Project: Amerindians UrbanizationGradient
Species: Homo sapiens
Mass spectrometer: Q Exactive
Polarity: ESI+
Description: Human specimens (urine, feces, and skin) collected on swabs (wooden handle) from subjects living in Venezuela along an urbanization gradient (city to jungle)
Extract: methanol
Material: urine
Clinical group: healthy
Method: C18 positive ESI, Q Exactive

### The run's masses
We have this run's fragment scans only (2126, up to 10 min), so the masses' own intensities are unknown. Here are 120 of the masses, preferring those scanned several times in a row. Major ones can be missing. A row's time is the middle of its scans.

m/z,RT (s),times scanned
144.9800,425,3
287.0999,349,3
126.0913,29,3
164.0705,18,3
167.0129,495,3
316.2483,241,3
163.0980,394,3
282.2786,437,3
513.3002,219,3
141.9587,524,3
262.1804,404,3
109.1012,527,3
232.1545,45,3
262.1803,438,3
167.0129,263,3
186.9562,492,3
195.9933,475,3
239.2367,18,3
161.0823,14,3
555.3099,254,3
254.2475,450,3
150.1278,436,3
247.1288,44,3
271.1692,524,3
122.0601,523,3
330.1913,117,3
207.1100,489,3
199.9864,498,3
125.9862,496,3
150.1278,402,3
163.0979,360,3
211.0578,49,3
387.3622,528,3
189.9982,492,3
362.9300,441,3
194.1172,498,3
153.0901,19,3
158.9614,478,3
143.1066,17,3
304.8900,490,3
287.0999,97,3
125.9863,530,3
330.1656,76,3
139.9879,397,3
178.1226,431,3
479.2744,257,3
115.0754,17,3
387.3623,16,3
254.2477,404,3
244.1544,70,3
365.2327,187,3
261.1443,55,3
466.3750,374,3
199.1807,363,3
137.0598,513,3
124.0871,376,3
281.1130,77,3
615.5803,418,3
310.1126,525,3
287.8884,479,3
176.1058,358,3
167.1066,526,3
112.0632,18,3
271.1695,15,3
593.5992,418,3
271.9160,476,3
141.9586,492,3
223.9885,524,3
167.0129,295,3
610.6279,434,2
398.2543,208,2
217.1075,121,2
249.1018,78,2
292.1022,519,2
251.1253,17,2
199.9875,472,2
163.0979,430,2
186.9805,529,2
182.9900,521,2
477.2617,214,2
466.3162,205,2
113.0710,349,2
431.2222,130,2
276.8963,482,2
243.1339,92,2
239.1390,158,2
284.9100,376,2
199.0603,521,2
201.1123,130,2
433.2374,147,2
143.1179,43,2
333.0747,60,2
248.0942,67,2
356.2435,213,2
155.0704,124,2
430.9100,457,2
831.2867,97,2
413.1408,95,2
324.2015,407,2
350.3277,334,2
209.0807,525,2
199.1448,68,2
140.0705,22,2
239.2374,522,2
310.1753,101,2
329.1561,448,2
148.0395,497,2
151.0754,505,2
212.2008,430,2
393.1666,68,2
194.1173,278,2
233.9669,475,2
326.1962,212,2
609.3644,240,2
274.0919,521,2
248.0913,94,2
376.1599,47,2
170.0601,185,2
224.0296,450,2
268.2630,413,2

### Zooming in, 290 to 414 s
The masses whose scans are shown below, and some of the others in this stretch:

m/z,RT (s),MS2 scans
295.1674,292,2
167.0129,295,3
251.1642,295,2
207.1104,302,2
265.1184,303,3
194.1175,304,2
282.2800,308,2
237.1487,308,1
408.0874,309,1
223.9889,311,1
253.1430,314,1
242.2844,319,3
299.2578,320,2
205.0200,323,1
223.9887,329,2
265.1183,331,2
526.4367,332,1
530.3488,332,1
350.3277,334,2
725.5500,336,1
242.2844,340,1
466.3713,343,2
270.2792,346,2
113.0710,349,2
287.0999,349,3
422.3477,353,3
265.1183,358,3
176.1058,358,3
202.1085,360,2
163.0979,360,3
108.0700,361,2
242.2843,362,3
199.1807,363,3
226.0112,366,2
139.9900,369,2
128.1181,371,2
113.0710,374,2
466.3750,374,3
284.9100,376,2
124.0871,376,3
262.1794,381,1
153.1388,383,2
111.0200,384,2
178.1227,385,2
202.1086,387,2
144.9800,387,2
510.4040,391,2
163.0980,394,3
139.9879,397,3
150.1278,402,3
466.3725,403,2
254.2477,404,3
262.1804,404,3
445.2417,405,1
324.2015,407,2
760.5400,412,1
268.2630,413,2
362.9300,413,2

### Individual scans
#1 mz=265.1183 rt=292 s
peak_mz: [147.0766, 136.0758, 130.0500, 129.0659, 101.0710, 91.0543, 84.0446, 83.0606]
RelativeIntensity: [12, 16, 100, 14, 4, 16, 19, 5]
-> Level 2: Phenylacetylglutamine | C13H16N2O4 | [M+H]+ | NC(=O)CCC(NC(=O)Cc1ccccc1)C(=O)O A positional isomer or stereoisomer could give the same spectrum. Belongs to Organic acids and derivatives > Carboxylic acids and derivatives.
Annotated peaks:
  83.0606 = C4H7N2+
  84.0446 = C4H6NO+
  91.0543 = C7H7+ benzyl/tropylium
  101.0710 = C4H9N2O+
  129.0659 = C5H9N2O2+
  130.0500 = C5H8NO3+ (piece *C(CCC(N)=O)C(=O)O)
  136.0758 = C8H10NO+ (piece *NC(=O)Cc1ccccc1)
  147.0766 = C5H11N2O3+ (piece *NC(CCC(N)=O)C(=O)O)

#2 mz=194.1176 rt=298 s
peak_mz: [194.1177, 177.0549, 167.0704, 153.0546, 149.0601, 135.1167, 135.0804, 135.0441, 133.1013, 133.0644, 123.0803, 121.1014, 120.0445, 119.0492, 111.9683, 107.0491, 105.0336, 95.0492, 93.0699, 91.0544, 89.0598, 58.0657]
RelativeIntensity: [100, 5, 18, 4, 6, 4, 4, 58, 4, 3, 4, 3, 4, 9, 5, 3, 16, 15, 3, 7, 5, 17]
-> The ion is C11H16NO2+. (p = 0.97).
Annotated peaks:
  58.0657 = C3H8N+
  91.0544 = C7H7+
  93.0699 = C7H9+
  95.0492 = C6H7O+
  105.0336 = C7H5O+
  107.0491 = C7H7O+
  119.0492 = C8H7O+
  120.0445 = C7H6NO+
  121.1014 = C9H13+
  123.0803 = C8H11O+
  133.0644 = C9H9O+
  133.1013 = C10H13+
  135.0441 = C8H7O2+
  135.0804 = C9H11O+
  135.1167 = C10H15+
  149.0601 = C9H9O2+
  194.1177 = precursor

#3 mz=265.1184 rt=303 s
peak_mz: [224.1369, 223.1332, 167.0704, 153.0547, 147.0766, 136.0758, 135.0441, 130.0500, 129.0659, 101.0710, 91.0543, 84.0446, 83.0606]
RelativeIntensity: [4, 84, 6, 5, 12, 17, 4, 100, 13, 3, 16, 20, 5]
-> Phenylacetylglutamine, NC(=O)CCC(NC(=O)Cc1ccccc1)C(=O)O; C13H16N2O4, [M+H]+. No standard was run. (p = 0.91). Likely class: Carboxylic acids and derivatives.
Annotated peaks:
  83.0606 = C4H7N2+
  84.0446 = C4H6NO+
  91.0543 = C7H7+ benzyl/tropylium
  129.0659 = C5H9N2O2+
  130.0500 = C5H8NO3+ (piece *C(CCC(N)=O)C(=O)O)
  135.0441 = C8H7O2+
  136.0758 = C8H10NO+ (piece *NC(=O)Cc1ccccc1)
  147.0766 = C5H11N2O3+ (piece *NC(CCC(N)=O)C(=O)O)
  153.0547 = C8H9O3+
  167.0704 = C9H11O3+
Possible structures for C13H16N2O4 [M+H]+ (probability):
  Phenylacetylglutamine, NC(=O)CCC(NC(=O)Cc1ccccc1)C(=O)O: 91%
  none of these: 9%

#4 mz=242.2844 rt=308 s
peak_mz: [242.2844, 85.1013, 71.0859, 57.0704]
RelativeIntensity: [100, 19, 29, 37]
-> The ion is C16H36N+. (p = 1.00). Likely class: Organonitrogen compounds.
Annotated peaks:
  57.0704 = C4H9+
  71.0859 = C5H11+
  85.1013 = C6H13+
  242.2844 = precursor

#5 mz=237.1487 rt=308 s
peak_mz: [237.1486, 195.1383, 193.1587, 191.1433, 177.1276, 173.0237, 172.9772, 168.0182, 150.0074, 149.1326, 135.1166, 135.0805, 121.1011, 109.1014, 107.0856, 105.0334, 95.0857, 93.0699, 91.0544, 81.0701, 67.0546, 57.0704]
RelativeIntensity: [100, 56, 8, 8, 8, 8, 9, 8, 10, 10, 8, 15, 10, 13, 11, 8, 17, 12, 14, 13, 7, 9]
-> The ion is C14H21O3+. (p = 1.00).
Annotated peaks:
  57.0704 = C4H9+
  67.0546 = C5H7+
  81.0701 = C6H9+
  91.0544 = C7H7+
  93.0699 = C7H9+
  95.0857 = C7H11+
  105.0334 = C7H5O+
  107.0856 = C8H11+
  109.1014 = C8H13+
  121.1011 = C9H13+
  135.0805 = C9H11O+
  135.1166 = C10H15+
  149.1326 = C11H17+
  177.1276 = C12H17O+
  191.1433 = C13H19O+
  193.1587 = C13H21O+
  195.1383 = C12H19O2+
  237.1486 = precursor

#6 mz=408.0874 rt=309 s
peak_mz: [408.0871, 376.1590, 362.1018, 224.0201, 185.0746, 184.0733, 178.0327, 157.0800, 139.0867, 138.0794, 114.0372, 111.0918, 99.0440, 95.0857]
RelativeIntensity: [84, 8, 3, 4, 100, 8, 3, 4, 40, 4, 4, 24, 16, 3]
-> Tentative composition C18H22N3O2S3+. (p = 0.69).
Annotated peaks:
  99.0440 = C5H7O2+
  111.0918 = C6H11N2+
  114.0372 = C5H8NS+
  139.0867 = C7H11N2O+
  185.0746 = C8H13N2OS+
  224.0201 = C10H10NOS2+
  408.0871 = precursor
Possible structures for C18H21N3O2S3 [M+H]+ (probability):
  CN1C2SCC1(C)C(=O)N1C2CSC1C1CSC(c2ccccc2O)=N1 (in silico): 17%
  none of these: 83%

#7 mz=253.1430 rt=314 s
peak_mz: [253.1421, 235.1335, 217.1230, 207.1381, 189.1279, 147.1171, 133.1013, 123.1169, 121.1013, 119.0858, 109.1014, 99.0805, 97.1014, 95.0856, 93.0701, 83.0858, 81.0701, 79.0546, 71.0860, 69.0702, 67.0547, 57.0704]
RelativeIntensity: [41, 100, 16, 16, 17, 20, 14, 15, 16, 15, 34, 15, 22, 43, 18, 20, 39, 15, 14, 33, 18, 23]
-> Ion C14H21O4+, likely [M+H]+ of C14H20O4; structure open. (p = 0.73).
Annotated peaks:
  57.0704 = C4H9+
  67.0547 = C5H7+
  69.0702 = C5H9+
  71.0860 = C5H11+
  79.0546 = C6H7+
  81.0701 = C6H9+
  83.0858 = C6H11+
  93.0701 = C7H9+
  95.0856 = C7H11+
  97.1014 = C7H13+
  99.0805 = C6H11O+
  109.1014 = C8H13+
  119.0858 = C9H11+
  121.1013 = C9H13+
  123.1169 = C9H15+
  133.1013 = C10H13+
  147.1171 = C11H15+
  189.1279 = C13H17O+
  207.1381 = C13H19O2+
  217.1230 = C14H17O2+
  235.1335 = C14H19O3+
  253.1421 = precursor

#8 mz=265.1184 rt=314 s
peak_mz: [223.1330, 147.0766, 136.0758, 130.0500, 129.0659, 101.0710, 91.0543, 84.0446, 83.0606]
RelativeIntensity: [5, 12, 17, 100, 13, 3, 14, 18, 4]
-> Level 2: Phenylacetylglutamine | C13H16N2O4 | [M+H]+ | NC(=O)CCC(NC(=O)Cc1ccccc1)C(=O)O.
Annotated peaks:
  83.0606 = C4H7N2+
  84.0446 = C4H6NO+
  91.0543 = C7H7+ benzyl/tropylium
  101.0710 = C4H9N2O+
  129.0659 = C5H9N2O2+
  130.0500 = C5H8NO3+ (piece *C(CCC(N)=O)C(=O)O)
  136.0758 = C8H10NO+ (piece *NC(=O)Cc1ccccc1)
  147.0766 = C5H11N2O3+ (piece *NC(CCC(N)=O)C(=O)O)

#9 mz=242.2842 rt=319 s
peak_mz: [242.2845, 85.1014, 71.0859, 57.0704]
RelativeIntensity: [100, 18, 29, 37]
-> The ion is C16H36N+. (p = 1.00). Likely class: Organonitrogen compounds.
Annotated peaks:
  57.0704 = C4H9+
  71.0859 = C5H11+
  85.1014 = C6H13+
  242.2845 = precursor

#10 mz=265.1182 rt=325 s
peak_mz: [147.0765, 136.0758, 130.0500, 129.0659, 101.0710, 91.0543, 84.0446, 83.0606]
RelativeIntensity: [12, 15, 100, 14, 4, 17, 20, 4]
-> [M+H]+, C13H16N2O4, NC(=O)CCC(NC(=O)Cc1ccccc1)C(=O)O, Phenylacetylglutamine [level 2].
Annotated peaks:
  83.0606 = C4H7N2+
  84.0446 = C4H6NO+
  91.0543 = C7H7+ benzyl/tropylium
  101.0710 = C4H9N2O+
  129.0659 = C5H9N2O2+
  130.0500 = C5H8NO3+ (piece *C(CCC(N)=O)C(=O)O)
  136.0758 = C8H10NO+ (piece *NC(=O)Cc1ccccc1)
  147.0765 = C5H11N2O3+ (piece *NC(CCC(N)=O)C(=O)O)

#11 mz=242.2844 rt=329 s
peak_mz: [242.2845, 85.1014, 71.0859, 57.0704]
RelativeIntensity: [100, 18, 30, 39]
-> The ion is C16H36N+. (p = 1.00).
Annotated peaks:
  57.0704 = C4H9+
  71.0859 = C5H11+
  85.1014 = C6H13+
  242.2845 = precursor

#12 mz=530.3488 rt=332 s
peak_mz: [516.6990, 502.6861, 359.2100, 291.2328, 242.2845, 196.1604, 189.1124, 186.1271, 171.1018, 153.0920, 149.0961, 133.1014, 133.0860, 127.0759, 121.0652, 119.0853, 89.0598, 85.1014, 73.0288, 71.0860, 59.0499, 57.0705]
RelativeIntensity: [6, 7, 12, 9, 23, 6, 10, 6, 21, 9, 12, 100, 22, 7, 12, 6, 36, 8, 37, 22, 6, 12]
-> Low-mass fragments fit 153.0920 C9H13O2+, 133.1014 C10H13+, 127.0759 C7H11O2+, 121.0652 C8H9O+, 119.0853 C9H11+, 89.0598 C4H9O2+, 85.1014 C6H13+, 73.0288 C3H5O2+, 71.0860 C5H11+, 59.0499 C3H7O+, 57.0705 C4H9+. Commonly read as 89.0598 (polyethylene glycol unit), though other structures fit. Candidate ion formulas, none certain: C28H52NO6S+ 0.10. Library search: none.

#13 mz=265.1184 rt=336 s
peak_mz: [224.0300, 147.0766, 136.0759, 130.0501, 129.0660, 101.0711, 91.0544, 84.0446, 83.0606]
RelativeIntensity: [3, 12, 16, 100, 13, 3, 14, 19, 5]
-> [M+H]+, C13H16N2O4, NC(=O)CCC(NC(=O)Cc1ccccc1)C(=O)O, Phenylacetylglutamine [level 2] Regioisomers cannot be ruled out by MS2.
Annotated peaks:
  83.0606 = C4H7N2+
  84.0446 = C4H6NO+
  91.0544 = C7H7+ benzyl/tropylium
  101.0711 = C4H9N2O+
  129.0660 = C5H9N2O2+
  130.0501 = C5H8NO3+ (piece *C(CCC(N)=O)C(=O)O)
  136.0759 = C8H10NO+ (piece *NC(=O)Cc1ccccc1)
  147.0766 = C5H11N2O3+ (piece *NC(CCC(N)=O)C(=O)O)

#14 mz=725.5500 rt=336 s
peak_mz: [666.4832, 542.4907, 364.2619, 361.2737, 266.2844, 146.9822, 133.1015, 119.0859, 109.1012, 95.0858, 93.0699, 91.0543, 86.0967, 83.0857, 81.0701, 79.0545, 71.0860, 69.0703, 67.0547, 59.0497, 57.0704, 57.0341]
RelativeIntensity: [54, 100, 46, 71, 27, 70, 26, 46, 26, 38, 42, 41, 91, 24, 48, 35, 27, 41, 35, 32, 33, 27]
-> Low-mass fragments fit 133.1015 C10H13+, 119.0859 C9H11+, 109.1012 C8H13+, 95.0858 C7H11+, 93.0699 C7H9+, 91.0543 C7H7+, 86.0967 C5H12N+, 83.0857 C6H11+, 81.0701 C6H9+, 79.0545 C6H7+, 71.0860 C5H11+, 69.0703 C5H9+, 67.0547 C5H7+, 59.0497 C3H7O+, 57.0704 C4H9+, 57.0341 C3H5O+. Commonly read as 91.0543 (benzyl or tropylium), 86.0967 (leucine or isoleucine immonium), though other structures fit. Formula: undetermined. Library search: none.

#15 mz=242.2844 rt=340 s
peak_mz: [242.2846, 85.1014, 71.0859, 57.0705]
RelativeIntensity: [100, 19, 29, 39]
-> The ion is C16H36N+. (p = 1.00). Likely class: Organonitrogen compounds. Possibly formed in the source.
Annotated peaks:
  57.0705 = C4H9+
  71.0859 = C5H11+
  85.1014 = C6H13+
  242.2846 = precursor

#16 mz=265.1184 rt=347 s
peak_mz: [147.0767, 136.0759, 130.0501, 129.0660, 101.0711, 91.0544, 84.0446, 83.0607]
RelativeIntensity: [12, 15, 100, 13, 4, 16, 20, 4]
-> Neutral formula C13H16N2O4 ([M+H]+); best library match Phenylacetylglutamine, SMILES NC(=O)CCC(NC(=O)Cc1ccccc1)C(=O)O. Stereochemistry is not determined. Class: Carboxylic acids and derivatives.
Annotated peaks:
  83.0607 = C4H7N2+
  84.0446 = C4H6NO+
  91.0544 = C7H7+ benzyl/tropylium
  101.0711 = C4H9N2O+
  129.0660 = C5H9N2O2+
  130.0501 = C5H8NO3+ (piece *C(CCC(N)=O)C(=O)O)
  136.0759 = C8H10NO+ (piece *NC(=O)Cc1ccccc1)
  147.0767 = C5H11N2O3+ (piece *NC(CCC(N)=O)C(=O)O)

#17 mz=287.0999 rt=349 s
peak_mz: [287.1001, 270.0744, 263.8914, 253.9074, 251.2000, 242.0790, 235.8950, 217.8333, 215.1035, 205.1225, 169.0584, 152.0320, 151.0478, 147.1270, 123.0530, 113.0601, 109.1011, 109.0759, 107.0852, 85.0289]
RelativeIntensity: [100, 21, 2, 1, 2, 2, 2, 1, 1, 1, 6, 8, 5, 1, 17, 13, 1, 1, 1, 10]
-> Phenylacetylglutamine, NC(=O)CCC(NC(=O)Cc1ccccc1)C(=O)O; C13H16N2O4, [M+Na]+. No standard was run. (p = 0.92).
Annotated peaks:
  85.0289 = C4H5O2+
  107.0852 = C8H11+
  109.0759 = C6H9N2+
  109.1011 = C8H13+
  113.0601 = C6H9O2+
  123.0530 = C4H8N2NaO+
  151.0478 = C5H8N2NaO2+
  152.0320 = C5H7NNaO3+
  169.0584 = C5H10N2NaO3+
  242.0790 = C12H13NNaO3+
  270.0744 = C13H13NNaO4+
  287.1001 = precursor
Possible structures for C13H16N2O4 [M+Na]+ (probability):
  Phenylacetylglutamine, NC(=O)CCC(NC(=O)Cc1ccccc1)C(=O)O: 92%
  none of these: 8%

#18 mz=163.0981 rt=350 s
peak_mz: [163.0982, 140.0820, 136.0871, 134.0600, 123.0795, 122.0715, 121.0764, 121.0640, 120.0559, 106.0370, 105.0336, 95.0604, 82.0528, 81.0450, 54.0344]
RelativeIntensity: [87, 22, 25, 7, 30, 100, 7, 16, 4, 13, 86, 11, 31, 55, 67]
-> The ion is C8H11N4+. (p = 0.97).
Annotated peaks:
  54.0344 = C3H4N+
  81.0450 = C4H5N2+
  95.0604 = C5H7N2+
  121.0640 = C6H7N3+•
  121.0764 = C7H9N2+
  122.0715 = C6H8N3+
  123.0795 = C6H9N3+•
  136.0871 = C7H10N3+
  163.0982 = precursor

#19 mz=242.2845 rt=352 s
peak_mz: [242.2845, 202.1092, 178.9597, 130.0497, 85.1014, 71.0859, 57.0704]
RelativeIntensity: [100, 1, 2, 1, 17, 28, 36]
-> The ion is C16H36N+. (p = 1.00). Likely class: Organonitrogen compounds. Possibly formed in the source.
Annotated peaks:
  57.0704 = C4H9+
  71.0859 = C5H11+
  85.1014 = C6H13+
  242.2845 = precursor

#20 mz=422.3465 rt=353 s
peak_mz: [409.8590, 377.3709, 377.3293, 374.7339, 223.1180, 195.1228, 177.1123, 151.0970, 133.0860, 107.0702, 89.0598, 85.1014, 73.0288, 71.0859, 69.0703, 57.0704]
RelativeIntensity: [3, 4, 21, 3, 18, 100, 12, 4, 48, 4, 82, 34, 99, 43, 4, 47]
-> Ion C22H48NO6+, likely [M+NH4]+ of C22H44O6; structure open. (p = 0.94). Likely class: Carboxylic acids and derivatives.
Annotated peaks:
  57.0704 = C4H9+
  71.0859 = C5H11+
  73.0288 = C3H5O2+
  85.1014 = C6H13+
  107.0702 = C4H11O3+
  195.1228 = C8H19O5+
  223.1180 = C9H19O6+
Possible structures for C22H44O6 [M+NH4]+ (probability):
  CCCCCCCCCCCCCOCCOCCOCCOCCOC=O (in silico): 20%
  none of these: 80%

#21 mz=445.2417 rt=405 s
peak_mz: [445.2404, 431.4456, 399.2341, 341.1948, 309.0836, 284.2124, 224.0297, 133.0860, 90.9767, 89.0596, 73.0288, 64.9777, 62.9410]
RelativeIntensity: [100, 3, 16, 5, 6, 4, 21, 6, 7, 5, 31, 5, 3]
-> Low-mass fragments fit 89.0596 C4H9O2+, 73.0288 C3H5O2+. Commonly read as 89.0596 (polyethylene glycol unit), though other structures fit. Candidate ion formulas, none certain: C20H38NaO9+ 0.24. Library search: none.

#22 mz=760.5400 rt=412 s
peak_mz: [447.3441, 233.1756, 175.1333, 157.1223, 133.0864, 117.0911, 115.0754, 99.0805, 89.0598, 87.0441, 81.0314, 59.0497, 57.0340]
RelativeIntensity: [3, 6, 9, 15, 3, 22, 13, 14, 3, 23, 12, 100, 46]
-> Low-mass fragments fit 87.0441 C4H7O2+, 59.0497 C3H7O+, 57.0340 C3H5O+. Formula: undetermined. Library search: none.

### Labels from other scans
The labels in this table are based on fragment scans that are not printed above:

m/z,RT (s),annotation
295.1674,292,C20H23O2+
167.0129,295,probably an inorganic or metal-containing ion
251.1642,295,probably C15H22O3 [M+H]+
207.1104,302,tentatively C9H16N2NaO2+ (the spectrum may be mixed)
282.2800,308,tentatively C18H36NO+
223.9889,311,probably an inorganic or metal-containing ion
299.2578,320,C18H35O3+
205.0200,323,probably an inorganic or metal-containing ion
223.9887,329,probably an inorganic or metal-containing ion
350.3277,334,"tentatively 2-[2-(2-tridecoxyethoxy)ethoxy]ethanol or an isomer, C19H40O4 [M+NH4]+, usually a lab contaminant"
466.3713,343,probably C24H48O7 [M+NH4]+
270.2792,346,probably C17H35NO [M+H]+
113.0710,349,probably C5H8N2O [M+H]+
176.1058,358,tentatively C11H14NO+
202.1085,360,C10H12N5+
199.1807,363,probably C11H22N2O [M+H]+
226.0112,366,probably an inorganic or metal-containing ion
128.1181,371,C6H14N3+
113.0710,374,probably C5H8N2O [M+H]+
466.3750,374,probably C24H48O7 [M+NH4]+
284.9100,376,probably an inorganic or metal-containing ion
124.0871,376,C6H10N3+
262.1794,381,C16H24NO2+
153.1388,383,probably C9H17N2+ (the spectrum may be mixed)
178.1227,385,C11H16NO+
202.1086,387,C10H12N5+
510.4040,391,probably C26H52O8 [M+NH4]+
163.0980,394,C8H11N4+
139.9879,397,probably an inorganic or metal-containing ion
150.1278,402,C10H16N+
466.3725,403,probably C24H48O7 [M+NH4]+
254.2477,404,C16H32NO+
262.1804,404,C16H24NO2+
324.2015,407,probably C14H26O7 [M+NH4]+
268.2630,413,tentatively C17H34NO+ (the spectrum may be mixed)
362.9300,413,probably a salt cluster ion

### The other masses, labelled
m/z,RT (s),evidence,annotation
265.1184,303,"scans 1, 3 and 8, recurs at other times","putatively Phenylacetylglutamine, C13H16N2O4 [M+H]+ (perhaps background, or a peak's tail)"
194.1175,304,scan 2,C11H16NO2+
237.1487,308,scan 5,C14H21O3+
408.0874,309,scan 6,tentatively C18H22N3O2S3+
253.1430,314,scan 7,probably C14H20O4 [M+H]+
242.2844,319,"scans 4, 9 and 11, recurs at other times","C16H36N+ (perhaps background, or a peak's tail)"
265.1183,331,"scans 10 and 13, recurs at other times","putatively Phenylacetylglutamine, C13H16N2O4 [M+H]+ (perhaps background, or a peak's tail)"
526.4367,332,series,"probably an ethoxylated polymer, one of a series with steps of C2H4O"
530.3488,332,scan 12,unlabelled
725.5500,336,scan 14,unlabelled
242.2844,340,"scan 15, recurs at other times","C16H36N+ (perhaps background, or a peak's tail)"
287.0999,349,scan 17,"Phenylacetylglutamine, C13H16N2O4 [M+Na]+"
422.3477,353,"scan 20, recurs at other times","probably C22H44O6 [M+NH4]+ (perhaps background, or a peak's tail)"
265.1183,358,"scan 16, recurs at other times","putatively Phenylacetylglutamine, C13H16N2O4 [M+H]+ (perhaps background, or a peak's tail)"
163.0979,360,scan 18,C8H11N4+
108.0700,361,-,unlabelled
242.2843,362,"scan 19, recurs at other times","C16H36N+ (perhaps background, or a peak's tail)"
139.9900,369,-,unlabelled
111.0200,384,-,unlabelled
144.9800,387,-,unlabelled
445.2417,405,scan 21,unlabelled
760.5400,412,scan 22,unlabelled